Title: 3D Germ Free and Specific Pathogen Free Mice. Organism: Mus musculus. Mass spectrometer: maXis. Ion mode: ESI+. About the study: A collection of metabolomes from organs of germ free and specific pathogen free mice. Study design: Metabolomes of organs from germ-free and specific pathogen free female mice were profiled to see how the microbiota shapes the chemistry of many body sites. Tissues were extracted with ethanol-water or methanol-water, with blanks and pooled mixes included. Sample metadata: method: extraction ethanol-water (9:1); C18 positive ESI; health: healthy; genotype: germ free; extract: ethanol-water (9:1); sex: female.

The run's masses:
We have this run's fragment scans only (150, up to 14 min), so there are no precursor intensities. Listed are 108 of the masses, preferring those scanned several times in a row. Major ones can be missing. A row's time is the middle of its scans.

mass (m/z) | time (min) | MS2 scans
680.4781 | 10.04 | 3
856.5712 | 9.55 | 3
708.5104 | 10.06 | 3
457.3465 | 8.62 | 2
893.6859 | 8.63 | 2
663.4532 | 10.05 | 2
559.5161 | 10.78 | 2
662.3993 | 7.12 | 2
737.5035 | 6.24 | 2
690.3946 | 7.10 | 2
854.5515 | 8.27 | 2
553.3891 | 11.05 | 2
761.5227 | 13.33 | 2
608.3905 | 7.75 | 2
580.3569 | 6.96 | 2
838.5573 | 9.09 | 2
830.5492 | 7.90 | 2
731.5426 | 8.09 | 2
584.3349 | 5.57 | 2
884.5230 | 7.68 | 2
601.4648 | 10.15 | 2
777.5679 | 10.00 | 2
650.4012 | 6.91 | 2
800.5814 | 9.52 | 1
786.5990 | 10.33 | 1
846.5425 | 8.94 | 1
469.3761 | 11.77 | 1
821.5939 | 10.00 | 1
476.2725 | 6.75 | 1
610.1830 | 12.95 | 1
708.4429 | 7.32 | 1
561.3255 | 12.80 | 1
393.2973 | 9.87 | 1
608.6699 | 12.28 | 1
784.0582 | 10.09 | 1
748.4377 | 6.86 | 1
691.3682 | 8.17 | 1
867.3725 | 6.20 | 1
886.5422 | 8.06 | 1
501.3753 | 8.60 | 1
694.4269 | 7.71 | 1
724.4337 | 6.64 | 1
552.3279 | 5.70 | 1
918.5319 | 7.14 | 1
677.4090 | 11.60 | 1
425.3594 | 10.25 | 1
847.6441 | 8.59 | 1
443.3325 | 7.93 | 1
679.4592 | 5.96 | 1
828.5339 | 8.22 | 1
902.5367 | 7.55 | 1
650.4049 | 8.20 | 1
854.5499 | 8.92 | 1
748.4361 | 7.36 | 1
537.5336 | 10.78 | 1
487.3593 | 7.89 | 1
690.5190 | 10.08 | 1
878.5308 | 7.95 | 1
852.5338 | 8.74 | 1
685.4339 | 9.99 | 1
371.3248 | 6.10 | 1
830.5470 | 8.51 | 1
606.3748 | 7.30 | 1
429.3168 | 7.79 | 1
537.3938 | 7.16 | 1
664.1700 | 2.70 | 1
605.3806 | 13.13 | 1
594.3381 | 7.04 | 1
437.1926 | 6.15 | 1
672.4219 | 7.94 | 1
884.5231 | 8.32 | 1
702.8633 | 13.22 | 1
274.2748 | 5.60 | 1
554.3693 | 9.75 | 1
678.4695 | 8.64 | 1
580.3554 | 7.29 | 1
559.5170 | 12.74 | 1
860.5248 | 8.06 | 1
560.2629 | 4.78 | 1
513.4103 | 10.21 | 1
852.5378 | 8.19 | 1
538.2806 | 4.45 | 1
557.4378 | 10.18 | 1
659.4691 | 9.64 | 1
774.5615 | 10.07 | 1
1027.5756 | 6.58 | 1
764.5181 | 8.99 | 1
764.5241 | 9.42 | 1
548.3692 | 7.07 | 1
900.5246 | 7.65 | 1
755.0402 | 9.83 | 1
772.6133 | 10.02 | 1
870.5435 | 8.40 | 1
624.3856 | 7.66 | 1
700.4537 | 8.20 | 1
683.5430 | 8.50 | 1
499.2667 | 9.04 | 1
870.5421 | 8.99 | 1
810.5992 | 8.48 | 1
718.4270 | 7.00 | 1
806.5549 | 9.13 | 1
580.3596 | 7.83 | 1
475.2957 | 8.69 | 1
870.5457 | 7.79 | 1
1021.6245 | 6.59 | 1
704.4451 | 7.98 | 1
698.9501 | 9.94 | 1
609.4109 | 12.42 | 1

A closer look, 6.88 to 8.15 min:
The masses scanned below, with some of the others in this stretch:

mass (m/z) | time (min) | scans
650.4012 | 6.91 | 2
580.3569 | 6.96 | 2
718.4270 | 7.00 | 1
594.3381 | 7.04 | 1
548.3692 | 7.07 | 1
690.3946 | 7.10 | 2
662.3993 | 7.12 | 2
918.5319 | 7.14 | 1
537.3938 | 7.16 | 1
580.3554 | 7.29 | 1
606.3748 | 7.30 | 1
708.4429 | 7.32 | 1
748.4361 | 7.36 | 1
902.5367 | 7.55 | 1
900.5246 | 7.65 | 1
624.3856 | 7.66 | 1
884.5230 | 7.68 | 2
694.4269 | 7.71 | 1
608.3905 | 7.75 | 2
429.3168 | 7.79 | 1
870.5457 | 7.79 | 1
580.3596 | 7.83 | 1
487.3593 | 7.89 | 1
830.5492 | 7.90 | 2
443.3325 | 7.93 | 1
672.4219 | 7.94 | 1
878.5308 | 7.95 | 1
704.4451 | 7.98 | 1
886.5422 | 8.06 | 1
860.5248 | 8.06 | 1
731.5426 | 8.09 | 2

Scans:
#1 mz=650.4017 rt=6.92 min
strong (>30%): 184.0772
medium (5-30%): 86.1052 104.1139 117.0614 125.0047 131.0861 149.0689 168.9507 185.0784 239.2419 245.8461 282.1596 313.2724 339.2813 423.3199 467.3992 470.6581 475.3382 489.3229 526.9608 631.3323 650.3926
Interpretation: Ion formula probably C32H61NO10P+. This scan alone may not settle the call.

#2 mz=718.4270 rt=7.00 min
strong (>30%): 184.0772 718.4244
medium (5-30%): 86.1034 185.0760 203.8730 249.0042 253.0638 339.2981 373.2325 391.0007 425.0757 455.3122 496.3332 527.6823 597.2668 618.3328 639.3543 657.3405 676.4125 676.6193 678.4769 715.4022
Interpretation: Ion formula probably C36H65NO11P+.

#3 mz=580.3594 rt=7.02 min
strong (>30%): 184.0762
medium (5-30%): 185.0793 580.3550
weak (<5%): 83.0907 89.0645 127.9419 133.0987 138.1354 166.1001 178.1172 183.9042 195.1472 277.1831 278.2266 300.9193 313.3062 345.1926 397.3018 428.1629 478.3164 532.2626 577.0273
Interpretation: Ion formula probably C28H55NO9P+. Confidence 0.87. Class: Glycerophospholipids.

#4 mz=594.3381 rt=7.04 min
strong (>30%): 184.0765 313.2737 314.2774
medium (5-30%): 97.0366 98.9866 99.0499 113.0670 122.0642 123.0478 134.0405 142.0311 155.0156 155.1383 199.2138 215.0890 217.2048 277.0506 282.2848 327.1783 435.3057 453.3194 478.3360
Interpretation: Ion formula probably C28H53NO10P+. This scan alone may not settle the call. Confidence 0.74.
Assigned peaks:
- m/z 313.2737 C19H37O3+
- m/z 327.1783 C17H27O6+
- m/z 453.3194 C26H45O6+

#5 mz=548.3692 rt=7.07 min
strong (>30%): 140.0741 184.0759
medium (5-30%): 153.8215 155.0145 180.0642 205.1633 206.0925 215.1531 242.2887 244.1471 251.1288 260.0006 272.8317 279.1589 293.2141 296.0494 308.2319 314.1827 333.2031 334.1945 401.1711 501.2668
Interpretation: Tentatively the lipid LPC 20:2 or its isomer PC O-20:2 (C28H54NO7P, [M+H]+). This scan alone may not settle the call. Confidence 0.54.
Assigned peaks:
- m/z 206.0925 C12H14O3+•
- m/z 251.1288 C14H19O4+
- m/z 279.1589 C16H23O4+
- m/z 293.2141 C21H27N+•

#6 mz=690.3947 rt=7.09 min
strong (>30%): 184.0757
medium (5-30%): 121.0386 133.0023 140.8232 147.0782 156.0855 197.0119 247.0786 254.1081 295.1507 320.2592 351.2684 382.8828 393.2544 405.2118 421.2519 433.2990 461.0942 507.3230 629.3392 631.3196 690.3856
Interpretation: Tentatively the lipid PC 26:4;O3 (C34H60NO11P, [M+H]+). This scan alone may not settle the call. Confidence 0.69.
Assigned peaks:
- m/z 320.2592 C20H34NO2+
- m/z 351.2684 C25H35O+
- m/z 393.2544 C23H38O3P+
- m/z 421.2519 C24H38O4P+
- m/z 507.3230 C29H48O5P+

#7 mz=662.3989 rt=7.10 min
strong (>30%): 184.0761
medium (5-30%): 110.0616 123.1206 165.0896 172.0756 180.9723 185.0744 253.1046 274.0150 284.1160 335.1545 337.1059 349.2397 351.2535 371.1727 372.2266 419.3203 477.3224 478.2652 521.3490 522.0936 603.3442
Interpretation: Ion formula probably C33H61NO10P+. This scan alone may not settle the call. Confidence 0.68.
Assigned peaks:
- m/z 172.0756 C11H10NO+
- m/z 351.2535 C21H35O4+
- m/z 477.3224 C28H45O6+
- m/z 521.3490 C30H49O7+

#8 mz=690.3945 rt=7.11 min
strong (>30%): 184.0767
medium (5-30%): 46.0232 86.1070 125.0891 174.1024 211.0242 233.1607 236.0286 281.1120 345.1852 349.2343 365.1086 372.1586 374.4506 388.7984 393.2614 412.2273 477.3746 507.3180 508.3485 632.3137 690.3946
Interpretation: Tentatively the lipid PC 26:4;O3 (C34H60NO11P, [M+H]+). This scan alone may not settle the call. Confidence 0.68.
Assigned peaks:
- m/z 211.0242 C9H7O6+
- m/z 345.1852 C24H25O2+
- m/z 393.2614 C23H37O5+
- m/z 412.2273 C21H35NO5P+
- m/z 477.3746 C33H49O2+
- m/z 690.3946 C34H61NO11P+ precursor

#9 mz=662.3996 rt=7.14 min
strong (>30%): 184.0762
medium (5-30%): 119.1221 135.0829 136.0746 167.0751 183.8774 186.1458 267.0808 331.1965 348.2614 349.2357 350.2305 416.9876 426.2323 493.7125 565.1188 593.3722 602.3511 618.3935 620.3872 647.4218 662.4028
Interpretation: Ion formula probably C33H61NO10P+. Confidence 0.61.
Assigned peaks:
- m/z 267.0808 C20H11O+
- m/z 349.2357 C21H33O4+
- m/z 662.4028 C33H61NO10P+ precursor

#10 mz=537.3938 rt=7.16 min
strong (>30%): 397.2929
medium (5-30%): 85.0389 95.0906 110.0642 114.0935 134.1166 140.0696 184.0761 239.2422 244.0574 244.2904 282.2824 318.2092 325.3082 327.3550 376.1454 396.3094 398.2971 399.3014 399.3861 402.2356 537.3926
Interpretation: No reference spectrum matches. Formula: undetermined.

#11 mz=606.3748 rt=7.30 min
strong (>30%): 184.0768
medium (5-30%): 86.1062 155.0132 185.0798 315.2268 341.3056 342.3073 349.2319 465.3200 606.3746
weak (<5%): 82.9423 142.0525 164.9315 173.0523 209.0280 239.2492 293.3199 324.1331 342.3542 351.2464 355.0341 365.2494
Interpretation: Tentatively the lipid PC 22:2;O (C30H56NO9P, [M+H]+). This scan alone may not settle the call. Confidence 0.54.
Assigned peaks:
- m/z 293.3199 C21H41+
- m/z 341.3056 C21H41O3+
- m/z 465.3200 C27H45O6+
- m/z 606.3746 C30H57NO9P+ precursor

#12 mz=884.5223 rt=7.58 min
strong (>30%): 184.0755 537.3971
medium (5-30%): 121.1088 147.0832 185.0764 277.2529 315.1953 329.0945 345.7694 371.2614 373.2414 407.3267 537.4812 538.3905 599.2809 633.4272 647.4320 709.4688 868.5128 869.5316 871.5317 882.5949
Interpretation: Ion formula probably C46H79NO13P+. This scan alone may not settle the call. Confidence 0.69.
Assigned peaks:
- m/z 277.2529 C19H33O+
- m/z 315.1953 C20H27O3+
- m/z 371.2614 C27H33N+•
- m/z 373.2414 C26H31NO+•
- m/z 407.3267 C22H48O4P+
- m/z 538.3905 C34H52NO4+
- m/z 599.2809 C26H48O13P+
- m/z 633.4272 C37H62O6P+
- m/z 868.5128 C46H77O13P+•

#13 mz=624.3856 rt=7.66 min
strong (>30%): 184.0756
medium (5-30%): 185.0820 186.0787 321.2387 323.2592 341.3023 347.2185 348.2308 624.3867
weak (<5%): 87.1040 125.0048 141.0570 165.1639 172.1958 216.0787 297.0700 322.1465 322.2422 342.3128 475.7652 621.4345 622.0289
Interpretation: Ion formula probably C30H59NO10P+. Confidence 0.69.
Assigned peaks:
- m/z 165.1639 C12H21+
- m/z 216.0787 C9H15NO3P+
- m/z 323.2592 C20H35O3+
- m/z 348.2308 C17H35NO4P+
- m/z 624.3867 C30H59NO10P+ precursor

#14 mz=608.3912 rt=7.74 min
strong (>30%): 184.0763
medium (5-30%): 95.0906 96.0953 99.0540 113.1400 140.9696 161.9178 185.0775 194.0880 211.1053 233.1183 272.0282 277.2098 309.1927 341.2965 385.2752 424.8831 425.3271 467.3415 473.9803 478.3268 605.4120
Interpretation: Ion formula probably C30H59NO9P+. Confidence 0.60. Class: Glycerophospholipids.
Assigned peaks:
- m/z 233.1183 C14H17O3+
- m/z 309.1927 C17H27NO4+•
- m/z 425.3271 C25H45O5+
- m/z 478.3268 C24H49NO6P+

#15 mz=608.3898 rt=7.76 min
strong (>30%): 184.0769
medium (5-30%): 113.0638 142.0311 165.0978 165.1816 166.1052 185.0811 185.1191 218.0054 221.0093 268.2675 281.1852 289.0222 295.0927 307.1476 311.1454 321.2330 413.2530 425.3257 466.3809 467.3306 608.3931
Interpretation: Ion formula probably C30H59NO9P+. This scan alone may not settle the call.

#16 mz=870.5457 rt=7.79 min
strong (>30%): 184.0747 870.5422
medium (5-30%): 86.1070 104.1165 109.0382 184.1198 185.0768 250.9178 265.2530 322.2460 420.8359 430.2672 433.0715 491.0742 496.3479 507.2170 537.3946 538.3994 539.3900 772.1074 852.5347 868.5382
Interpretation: Ion formula probably C46H81NO12P+. Confidence 0.81. Class: Glycerophospholipids.
Assigned peaks:
- m/z 265.2530 C18H33O+
- m/z 496.3479 C24H50NO9+
- m/z 852.5347 C46H79NO11P+ loss of H2O

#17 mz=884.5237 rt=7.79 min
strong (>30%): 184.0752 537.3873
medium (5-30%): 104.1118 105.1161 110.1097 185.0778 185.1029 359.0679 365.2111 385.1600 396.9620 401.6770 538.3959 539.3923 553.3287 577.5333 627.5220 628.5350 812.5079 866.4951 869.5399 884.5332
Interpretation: Ion formula probably C46H79NO13P+. This scan alone may not settle the call. Confidence 0.77.
Assigned peaks:
- m/z 359.0679 C18H16O6P+
- m/z 365.2111 C24H29O3+
- m/z 538.3959 C27H56NO9+
- m/z 553.3287 C30H50O7P+
- m/z 812.5079 C43H75NO11P+ loss of C3H4O2
- m/z 866.4951 C46H75O13P+•
- m/z 884.5332 C46H79NO13P+ precursor

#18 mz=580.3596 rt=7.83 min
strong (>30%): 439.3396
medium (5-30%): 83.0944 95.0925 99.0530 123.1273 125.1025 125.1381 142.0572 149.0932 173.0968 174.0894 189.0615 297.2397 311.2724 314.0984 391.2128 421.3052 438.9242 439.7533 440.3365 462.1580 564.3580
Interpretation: Ion formula probably C28H55NO9P+. This scan alone may not settle the call. Confidence 0.79.
Assigned peaks:
- m/z 173.0968 C12H13O+
- m/z 311.2724 C23H35+
- m/z 314.0984 C10H21NO8P+
- m/z 421.3052 C22H46O5P+
- m/z 439.3396 C26H47O5+
- m/z 440.3365 C25H46NO5+

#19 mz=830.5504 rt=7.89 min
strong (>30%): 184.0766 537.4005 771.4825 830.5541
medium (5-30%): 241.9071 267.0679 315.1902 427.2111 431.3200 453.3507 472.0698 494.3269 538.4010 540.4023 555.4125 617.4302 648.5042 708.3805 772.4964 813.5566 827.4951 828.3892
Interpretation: Tentatively CCCCCCCCCCCCCCCC(=O)OCC(COP(=O)([O-])OCC[N+](C)(C)C)OC(=O)CCCC=CCC1C(O)CC(O)OC1C=CC(O)CCCCC or a related isomer (C44H82NO12P, [M+H-H2O]+).

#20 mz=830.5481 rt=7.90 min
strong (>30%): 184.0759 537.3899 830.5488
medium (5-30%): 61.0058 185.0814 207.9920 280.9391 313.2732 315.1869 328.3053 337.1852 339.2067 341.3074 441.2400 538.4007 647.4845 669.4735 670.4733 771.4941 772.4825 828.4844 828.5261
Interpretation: Ion formula probably C44H81NO11P+. This scan alone may not settle the call. Confidence 0.75.
Assigned peaks:
- m/z 313.2732 C19H37O3+
- m/z 337.1852 C15H29O8+
- m/z 339.2067 C19H32O3P+
- m/z 341.3074 C24H39N+•
- m/z 537.3899 C28H58O7P+
- m/z 538.4007 C31H57NO4P+
- m/z 647.4845 C39H67O7+
- m/z 670.4733 C41H67O5P+•
- m/z 830.5488 C44H81NO11P+ precursor

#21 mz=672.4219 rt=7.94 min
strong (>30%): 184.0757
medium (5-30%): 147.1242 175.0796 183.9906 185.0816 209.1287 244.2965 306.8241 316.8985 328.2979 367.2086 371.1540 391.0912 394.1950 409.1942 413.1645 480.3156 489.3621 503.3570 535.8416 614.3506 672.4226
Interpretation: Ion formula probably C33H64NNaO9P+. This scan alone may not settle the call. Confidence 0.72.
Assigned peaks:
- m/z 367.2086 C18H32NaO6+
- m/z 394.1950 C15H34NNaO7P+
- m/z 409.1942 C16H35NaO8P+
- m/z 672.4226 C33H64NNaO9P+ precursor

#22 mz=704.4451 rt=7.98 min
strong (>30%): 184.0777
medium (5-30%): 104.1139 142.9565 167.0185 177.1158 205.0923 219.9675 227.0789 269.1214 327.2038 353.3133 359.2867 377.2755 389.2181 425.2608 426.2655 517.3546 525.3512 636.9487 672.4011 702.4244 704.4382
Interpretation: Ion formula probably C36H67NO10P+. This scan alone may not settle the call. Some main peaks are unassigned, so the spectrum may be mixed.

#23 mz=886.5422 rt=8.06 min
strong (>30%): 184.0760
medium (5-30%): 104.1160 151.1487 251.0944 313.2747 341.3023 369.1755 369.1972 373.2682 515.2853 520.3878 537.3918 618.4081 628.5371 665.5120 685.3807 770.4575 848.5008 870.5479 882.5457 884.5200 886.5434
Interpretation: Ion formula probably C46H81NO13P+. Confidence 0.67.
Assigned peaks:
- m/z 151.1487 C11H19+
- m/z 313.2747 C19H37O3+
- m/z 515.2853 C26H43O10+
- m/z 770.4575 C40H69NO11P+
- m/z 886.5434 C46H81NO13P+ precursor
Chance of each structure for C46H80NO13P [M+H]+:
- CCCCCC(O)C=CC1C(O)CC(O)C1CC(=O)CCCCC(=O)OCC(COP(=O)([O-])OCC[N+](C)(C)C)OC(=O)CCCCCCCCc1oc(CCC)c(C)c1C 0.09
- CCCCCC(O)C=CC1OC(O)CC(O)C1CC=CCCCC(=O)OC(COC(=O)CCCCCCCCc1oc(CCC)c(C)c1C)COP(=O)([O-])OCC[N+](C)(C)C 0.09
- CCCCCC(O)C=CC1C(O)CC(O)C1CC(=O)CCCCC(=O)OC(COC(=O)CCCCCCCCc1oc(CCC)c(C)c1C)COP(=O)([O-])OCC[N+](C)(C)C 0.07
- CCCCCC(O)C=CC1OC(O)CC(O)C1CC=CCCCC(=O)OCC(COP(=O)([O-])OCC[N+](C)(C)C)OC(=O)CCCCCCCCc1oc(CCC)c(C)c1C 0.04
- not listed 0.71

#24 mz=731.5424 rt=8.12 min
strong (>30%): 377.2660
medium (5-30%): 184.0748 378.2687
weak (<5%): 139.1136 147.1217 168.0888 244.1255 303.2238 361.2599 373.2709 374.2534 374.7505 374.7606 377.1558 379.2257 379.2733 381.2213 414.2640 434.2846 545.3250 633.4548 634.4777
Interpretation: Ion formula C42H76NaO8+; adduct and structure open. This scan alone may not settle the call. Confidence 0.92.
Assigned peaks:
- m/z 377.2660 C21H38NaO4+

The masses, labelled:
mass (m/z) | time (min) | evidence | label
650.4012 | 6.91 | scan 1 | tentatively C32H61NO10P+
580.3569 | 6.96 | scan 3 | tentatively C28H55NO9P+
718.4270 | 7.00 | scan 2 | tentatively C36H65NO11P+
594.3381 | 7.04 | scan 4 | tentatively C28H53NO10P+
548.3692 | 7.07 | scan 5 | tentatively LPC 20:2 or its isomer PC O-20:2, C28H54NO7P [M+H]+
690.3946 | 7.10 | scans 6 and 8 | tentatively PC 26:4;O3, C34H60NO11P [M+H]+
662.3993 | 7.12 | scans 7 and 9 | tentatively C33H61NO10P+
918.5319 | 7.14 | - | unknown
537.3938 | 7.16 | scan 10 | unknown
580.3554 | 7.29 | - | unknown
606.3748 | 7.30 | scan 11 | tentatively PC 22:2;O, C30H56NO9P [M+H]+
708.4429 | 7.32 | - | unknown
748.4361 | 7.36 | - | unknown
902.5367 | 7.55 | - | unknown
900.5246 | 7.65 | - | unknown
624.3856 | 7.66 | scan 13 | tentatively C30H59NO10P+
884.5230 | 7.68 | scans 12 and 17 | tentatively C46H79NO13P+
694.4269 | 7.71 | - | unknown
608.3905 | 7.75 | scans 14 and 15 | tentatively C30H59NO9P+
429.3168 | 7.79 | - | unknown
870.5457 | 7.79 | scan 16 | tentatively C46H81NO12P+
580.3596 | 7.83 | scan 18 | tentatively C28H55NO9P+
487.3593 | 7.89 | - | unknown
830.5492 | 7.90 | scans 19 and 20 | tentatively CCCCCCCCCCCCCCCC(=O)OCC(COP(=O)([O-])OCC[N+](C)(C)C)OC(=O)CCCC=CCC1C(O)CC(O)OC1C=CC(O)CCCCC or an isomer, C44H82NO12P [M+H-H2O]+
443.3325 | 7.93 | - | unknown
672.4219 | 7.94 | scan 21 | tentatively C33H64NNaO9P+
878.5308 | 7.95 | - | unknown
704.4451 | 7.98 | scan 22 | tentatively C36H67NO10P+ (the spectrum may be mixed)
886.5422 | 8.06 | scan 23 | tentatively C46H81NO13P+
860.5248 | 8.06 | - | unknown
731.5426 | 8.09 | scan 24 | probably C42H76NaO8+